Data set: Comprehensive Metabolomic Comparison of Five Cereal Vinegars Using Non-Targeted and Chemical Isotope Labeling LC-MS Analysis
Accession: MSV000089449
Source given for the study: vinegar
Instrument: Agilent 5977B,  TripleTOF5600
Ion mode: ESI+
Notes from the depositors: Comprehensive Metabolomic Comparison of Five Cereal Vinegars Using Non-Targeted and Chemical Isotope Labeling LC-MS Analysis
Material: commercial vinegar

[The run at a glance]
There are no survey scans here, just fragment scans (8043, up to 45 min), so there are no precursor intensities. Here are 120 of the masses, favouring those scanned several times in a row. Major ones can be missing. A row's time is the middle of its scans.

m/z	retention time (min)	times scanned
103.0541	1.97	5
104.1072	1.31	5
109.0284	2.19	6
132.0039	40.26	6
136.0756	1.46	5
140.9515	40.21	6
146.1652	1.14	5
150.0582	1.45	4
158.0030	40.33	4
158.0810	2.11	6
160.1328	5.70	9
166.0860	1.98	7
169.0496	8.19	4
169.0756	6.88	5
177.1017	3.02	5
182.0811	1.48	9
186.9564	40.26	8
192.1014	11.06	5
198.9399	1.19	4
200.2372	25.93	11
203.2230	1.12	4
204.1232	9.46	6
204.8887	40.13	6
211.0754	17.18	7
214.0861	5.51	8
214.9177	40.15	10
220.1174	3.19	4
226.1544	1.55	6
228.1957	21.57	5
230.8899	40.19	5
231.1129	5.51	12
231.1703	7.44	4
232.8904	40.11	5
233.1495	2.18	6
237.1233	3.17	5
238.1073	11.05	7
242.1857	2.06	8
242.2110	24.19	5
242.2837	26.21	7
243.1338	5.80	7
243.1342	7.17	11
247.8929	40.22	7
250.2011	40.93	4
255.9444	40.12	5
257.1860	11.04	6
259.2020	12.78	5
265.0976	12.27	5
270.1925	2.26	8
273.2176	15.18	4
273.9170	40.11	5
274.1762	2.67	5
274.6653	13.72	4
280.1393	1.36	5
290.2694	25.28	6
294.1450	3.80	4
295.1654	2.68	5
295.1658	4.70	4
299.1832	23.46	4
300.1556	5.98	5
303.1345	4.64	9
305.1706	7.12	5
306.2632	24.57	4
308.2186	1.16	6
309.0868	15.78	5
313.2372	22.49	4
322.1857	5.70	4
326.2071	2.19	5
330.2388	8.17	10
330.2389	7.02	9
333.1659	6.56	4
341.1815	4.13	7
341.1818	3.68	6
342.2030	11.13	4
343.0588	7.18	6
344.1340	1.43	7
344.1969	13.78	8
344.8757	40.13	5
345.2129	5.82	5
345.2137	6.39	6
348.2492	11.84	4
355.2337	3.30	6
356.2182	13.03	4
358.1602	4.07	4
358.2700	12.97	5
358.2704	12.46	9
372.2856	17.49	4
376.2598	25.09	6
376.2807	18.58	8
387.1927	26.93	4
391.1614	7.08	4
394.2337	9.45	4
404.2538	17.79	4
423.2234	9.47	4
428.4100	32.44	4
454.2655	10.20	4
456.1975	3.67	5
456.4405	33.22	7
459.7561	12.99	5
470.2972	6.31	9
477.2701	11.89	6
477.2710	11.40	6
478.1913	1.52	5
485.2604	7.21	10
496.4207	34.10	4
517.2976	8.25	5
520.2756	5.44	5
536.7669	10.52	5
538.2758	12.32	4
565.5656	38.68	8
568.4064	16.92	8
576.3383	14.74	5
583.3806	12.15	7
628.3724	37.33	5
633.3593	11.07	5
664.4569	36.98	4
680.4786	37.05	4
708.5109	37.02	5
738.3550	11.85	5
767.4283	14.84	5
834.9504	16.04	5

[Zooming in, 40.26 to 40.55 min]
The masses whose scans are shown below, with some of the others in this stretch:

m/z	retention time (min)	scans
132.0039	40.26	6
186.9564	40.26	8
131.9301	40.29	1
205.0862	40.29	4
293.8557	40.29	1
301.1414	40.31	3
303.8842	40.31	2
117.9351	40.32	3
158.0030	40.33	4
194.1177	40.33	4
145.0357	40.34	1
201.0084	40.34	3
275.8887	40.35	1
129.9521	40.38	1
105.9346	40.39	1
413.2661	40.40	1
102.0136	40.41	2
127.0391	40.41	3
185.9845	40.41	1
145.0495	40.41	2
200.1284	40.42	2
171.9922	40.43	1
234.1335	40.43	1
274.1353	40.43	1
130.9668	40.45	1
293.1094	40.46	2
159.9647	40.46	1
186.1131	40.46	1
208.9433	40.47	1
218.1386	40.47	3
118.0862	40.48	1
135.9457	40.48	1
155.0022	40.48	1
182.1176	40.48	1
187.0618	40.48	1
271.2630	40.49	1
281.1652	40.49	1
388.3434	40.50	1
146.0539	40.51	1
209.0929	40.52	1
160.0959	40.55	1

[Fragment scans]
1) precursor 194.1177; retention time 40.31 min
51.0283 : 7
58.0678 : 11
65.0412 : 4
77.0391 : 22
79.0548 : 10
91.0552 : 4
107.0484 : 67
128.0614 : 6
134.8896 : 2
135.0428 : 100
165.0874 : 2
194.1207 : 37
Composition C11H16NO2+; not identified further. This scan alone may not settle the call.

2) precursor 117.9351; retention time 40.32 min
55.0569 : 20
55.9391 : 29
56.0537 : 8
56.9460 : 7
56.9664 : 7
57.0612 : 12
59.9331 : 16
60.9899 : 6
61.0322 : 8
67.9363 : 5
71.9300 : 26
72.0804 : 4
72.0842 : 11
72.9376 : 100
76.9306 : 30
Reads as inorganic or metal-containing ion. (p = 0.80)

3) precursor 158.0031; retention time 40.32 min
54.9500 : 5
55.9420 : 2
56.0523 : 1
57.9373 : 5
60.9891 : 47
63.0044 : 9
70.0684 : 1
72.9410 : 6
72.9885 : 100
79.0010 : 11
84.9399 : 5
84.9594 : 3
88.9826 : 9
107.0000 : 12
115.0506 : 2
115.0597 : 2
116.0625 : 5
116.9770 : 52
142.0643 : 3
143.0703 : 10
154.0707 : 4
Reads as inorganic or metal-containing ion. (p = 0.80)

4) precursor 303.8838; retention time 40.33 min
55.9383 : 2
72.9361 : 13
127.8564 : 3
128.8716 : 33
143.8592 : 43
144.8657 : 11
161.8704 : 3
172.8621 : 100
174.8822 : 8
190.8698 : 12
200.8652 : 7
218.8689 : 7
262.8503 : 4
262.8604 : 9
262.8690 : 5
Reads as inorganic or metal-containing ion. (p = 0.80)

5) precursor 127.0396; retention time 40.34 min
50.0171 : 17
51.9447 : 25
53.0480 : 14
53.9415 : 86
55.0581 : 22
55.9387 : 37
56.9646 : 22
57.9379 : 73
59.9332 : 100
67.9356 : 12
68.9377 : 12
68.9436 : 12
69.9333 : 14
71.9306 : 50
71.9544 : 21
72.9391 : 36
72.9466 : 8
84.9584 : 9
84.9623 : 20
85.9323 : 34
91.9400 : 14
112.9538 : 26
Reads as inorganic or metal-containing ion. (p = 0.80)

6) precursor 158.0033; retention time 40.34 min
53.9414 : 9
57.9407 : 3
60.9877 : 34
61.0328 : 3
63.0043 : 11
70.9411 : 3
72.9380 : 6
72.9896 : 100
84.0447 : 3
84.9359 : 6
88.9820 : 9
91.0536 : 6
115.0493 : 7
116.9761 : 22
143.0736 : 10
Reads as inorganic or metal-containing ion. (p = 0.80)

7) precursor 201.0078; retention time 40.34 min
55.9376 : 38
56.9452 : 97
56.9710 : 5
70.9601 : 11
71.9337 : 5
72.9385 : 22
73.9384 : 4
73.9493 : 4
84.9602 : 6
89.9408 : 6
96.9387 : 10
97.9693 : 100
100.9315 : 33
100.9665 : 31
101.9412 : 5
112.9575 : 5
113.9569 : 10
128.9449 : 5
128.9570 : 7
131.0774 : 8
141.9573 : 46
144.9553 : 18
Reads as inorganic or metal-containing ion. (p = 0.80)

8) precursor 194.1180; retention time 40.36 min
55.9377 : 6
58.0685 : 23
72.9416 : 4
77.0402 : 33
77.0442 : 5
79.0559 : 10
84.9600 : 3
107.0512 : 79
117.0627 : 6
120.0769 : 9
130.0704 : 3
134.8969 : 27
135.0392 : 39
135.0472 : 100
Best ion formula, uncertain: C11H16NO2+. Some main peaks are unassigned, so the spectrum may be mixed.

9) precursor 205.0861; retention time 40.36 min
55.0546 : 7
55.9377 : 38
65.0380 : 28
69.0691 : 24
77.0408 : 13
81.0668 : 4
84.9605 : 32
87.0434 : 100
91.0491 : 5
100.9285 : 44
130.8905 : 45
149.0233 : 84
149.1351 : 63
Losses from the precursor: C4H8 to 149.0233. Best ion formula, uncertain: C12H13O3+. (p = 0.79).
Structure candidates for C12H14O4 [M+H-H2O]+, most likely first:
Monobutyl phthalate, CCCCOC(=O)c1ccccc1C(=O)O, p=22%
something else, p=78%

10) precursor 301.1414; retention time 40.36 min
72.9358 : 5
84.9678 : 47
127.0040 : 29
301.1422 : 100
Best ion formula, uncertain: C16H22NaO4+.

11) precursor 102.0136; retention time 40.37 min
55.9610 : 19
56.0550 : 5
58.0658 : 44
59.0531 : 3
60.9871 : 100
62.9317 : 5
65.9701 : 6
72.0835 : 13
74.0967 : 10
Not annotated.

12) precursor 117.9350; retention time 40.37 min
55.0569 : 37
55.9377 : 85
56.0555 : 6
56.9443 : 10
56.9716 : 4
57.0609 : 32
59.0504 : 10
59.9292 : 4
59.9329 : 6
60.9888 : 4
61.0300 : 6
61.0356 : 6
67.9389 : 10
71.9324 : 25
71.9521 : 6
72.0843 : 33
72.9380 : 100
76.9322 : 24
Reads as inorganic or metal-containing ion. (p = 0.80)

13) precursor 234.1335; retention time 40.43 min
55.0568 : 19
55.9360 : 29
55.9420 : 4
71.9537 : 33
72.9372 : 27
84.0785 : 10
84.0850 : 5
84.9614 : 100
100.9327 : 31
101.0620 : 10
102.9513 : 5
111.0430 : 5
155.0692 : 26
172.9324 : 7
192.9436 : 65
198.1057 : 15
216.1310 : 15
Best ion formula, uncertain: C10H20NO5+. Another ion of the same compound would help confirm this. Some main peaks are unassigned, so the spectrum may be mixed.

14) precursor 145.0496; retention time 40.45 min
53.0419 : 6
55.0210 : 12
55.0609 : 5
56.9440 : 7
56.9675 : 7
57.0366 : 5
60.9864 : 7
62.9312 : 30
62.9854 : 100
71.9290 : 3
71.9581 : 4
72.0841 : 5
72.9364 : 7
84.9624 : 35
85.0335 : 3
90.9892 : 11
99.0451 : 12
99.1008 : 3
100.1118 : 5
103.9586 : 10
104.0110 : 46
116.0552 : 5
Losses from the precursor: CH2O2 to 99.0451. Composition C6H9O4+; not identified further. Some main peaks are unassigned, so the spectrum may be mixed.

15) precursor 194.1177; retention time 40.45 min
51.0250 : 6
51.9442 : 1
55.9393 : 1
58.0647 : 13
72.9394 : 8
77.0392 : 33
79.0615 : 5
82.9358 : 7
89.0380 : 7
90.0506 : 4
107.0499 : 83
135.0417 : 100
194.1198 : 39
C11H16NO2+; most likely C11H15NO2 as [M+H]+. No structure assigned. This scan alone may not settle the call. (p = 0.75)

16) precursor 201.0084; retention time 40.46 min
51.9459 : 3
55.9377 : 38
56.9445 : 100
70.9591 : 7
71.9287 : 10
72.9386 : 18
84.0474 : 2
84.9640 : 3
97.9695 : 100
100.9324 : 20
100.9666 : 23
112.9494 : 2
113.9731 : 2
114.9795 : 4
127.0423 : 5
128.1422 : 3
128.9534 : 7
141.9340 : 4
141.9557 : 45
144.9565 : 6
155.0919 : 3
Reads as inorganic or metal-containing ion. (p = 0.80)

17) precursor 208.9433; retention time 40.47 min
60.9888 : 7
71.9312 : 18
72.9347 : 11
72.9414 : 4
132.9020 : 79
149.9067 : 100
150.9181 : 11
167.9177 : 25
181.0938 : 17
Reads as inorganic or metal-containing ion. (p = 0.80)

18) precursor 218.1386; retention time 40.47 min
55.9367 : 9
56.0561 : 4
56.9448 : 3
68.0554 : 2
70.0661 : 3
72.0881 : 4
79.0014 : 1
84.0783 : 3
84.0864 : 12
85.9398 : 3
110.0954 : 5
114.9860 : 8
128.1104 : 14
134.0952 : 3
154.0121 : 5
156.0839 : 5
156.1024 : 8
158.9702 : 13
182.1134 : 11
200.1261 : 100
Composition C10H20NO4+; not identified further. This scan alone may not settle the call.

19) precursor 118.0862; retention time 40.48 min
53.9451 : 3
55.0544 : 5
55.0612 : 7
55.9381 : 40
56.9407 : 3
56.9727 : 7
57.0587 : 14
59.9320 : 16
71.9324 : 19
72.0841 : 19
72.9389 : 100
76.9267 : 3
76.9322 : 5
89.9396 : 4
Composition C5H12NO2+; not identified further. Some main peaks are unassigned, so the spectrum may be mixed.

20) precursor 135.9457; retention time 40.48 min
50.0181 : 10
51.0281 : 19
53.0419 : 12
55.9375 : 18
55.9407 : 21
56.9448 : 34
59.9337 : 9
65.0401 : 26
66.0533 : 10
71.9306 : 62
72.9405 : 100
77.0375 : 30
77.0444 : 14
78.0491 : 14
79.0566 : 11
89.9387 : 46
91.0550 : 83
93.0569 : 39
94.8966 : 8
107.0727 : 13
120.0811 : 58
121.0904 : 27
Losses from the precursor: CH2O2 + H2O to 71.9306.

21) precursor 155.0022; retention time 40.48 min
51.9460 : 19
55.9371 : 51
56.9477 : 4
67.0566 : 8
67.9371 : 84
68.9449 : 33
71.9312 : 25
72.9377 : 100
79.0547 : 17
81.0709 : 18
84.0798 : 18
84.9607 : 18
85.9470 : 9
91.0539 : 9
Reads as inorganic or metal-containing ion. (p = 0.80)

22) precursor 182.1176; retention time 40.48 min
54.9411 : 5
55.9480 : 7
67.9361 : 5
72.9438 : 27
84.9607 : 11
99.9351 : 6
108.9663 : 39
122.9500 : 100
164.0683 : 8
Best ion formula, uncertain: C10H16NO2+. Some main peaks are unassigned, so the spectrum may be mixed.

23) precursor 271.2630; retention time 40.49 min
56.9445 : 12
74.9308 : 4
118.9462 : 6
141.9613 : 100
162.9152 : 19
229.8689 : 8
C17H35O2+; most likely C17H34O2 as [M+H]+. No structure assigned. Some main peaks are unassigned, so the spectrum may be mixed.

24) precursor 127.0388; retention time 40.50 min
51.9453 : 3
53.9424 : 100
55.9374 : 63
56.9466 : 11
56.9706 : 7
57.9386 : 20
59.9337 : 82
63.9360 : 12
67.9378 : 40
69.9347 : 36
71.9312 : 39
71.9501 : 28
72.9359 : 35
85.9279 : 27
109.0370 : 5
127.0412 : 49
Reads as inorganic or metal-containing ion. (p = 0.80)

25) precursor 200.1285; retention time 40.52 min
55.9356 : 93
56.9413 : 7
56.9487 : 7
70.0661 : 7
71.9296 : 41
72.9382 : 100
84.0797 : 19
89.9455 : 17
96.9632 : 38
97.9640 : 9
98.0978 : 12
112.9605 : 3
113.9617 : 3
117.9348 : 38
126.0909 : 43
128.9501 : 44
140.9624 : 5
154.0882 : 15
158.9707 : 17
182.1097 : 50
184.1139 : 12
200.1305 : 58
Losses from the precursor: C2H6O to 154.0882. Fragments with one fitting formula: 70.0661 C4H8N+.

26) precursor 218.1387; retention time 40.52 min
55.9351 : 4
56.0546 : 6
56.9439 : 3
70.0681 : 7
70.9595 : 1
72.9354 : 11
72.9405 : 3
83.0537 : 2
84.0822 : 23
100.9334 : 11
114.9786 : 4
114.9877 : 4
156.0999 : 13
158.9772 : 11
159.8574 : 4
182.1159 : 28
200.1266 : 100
Composition C10H20NO4+; not identified further. This scan alone may not settle the call.

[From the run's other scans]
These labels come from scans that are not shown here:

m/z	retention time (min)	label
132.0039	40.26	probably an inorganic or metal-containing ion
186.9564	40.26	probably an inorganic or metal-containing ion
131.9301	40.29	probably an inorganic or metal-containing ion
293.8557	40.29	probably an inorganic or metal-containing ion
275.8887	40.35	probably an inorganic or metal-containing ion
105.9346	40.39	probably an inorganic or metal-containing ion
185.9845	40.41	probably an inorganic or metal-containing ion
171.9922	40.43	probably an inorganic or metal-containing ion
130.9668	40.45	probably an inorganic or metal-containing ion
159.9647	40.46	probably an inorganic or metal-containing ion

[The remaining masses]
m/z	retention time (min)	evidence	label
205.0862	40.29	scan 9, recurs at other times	tentatively C12H13O3+ (perhaps background, or a peak's tail)
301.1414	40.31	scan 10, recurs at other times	tentatively C16H22NaO4+ (perhaps background, or a peak's tail)
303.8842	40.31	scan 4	probably an inorganic or metal-containing ion
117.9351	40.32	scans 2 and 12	probably an inorganic or metal-containing ion
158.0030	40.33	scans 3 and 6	probably an inorganic or metal-containing ion
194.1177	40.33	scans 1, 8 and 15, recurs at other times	probably C11H15NO2 [M+H]+ (perhaps background, or a peak's tail)
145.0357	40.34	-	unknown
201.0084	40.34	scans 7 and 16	probably an inorganic or metal-containing ion
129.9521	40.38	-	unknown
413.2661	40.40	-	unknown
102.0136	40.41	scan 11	unknown
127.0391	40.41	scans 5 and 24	probably an inorganic or metal-containing ion
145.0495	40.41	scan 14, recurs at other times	probably C6H9O4+ (the spectrum may be mixed) (perhaps background, or a peak's tail)
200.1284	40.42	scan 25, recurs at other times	unknown (perhaps background, or a peak's tail)
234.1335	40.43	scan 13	tentatively C10H20NO5+ (the spectrum may be mixed)
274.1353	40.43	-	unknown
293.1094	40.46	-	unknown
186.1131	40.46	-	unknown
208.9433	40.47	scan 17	probably an inorganic or metal-containing ion
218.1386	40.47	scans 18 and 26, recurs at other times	probably C10H20NO4+ (perhaps background, or a peak's tail)
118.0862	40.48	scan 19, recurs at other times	probably C5H12NO2+ (the spectrum may be mixed) (perhaps background, or a peak's tail)
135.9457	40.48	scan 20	unknown
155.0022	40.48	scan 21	probably an inorganic or metal-containing ion
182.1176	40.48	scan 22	tentatively C10H16NO2+ (the spectrum may be mixed)
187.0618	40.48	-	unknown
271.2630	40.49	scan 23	probably C17H34O2 [M+H]+ (the spectrum may be mixed)
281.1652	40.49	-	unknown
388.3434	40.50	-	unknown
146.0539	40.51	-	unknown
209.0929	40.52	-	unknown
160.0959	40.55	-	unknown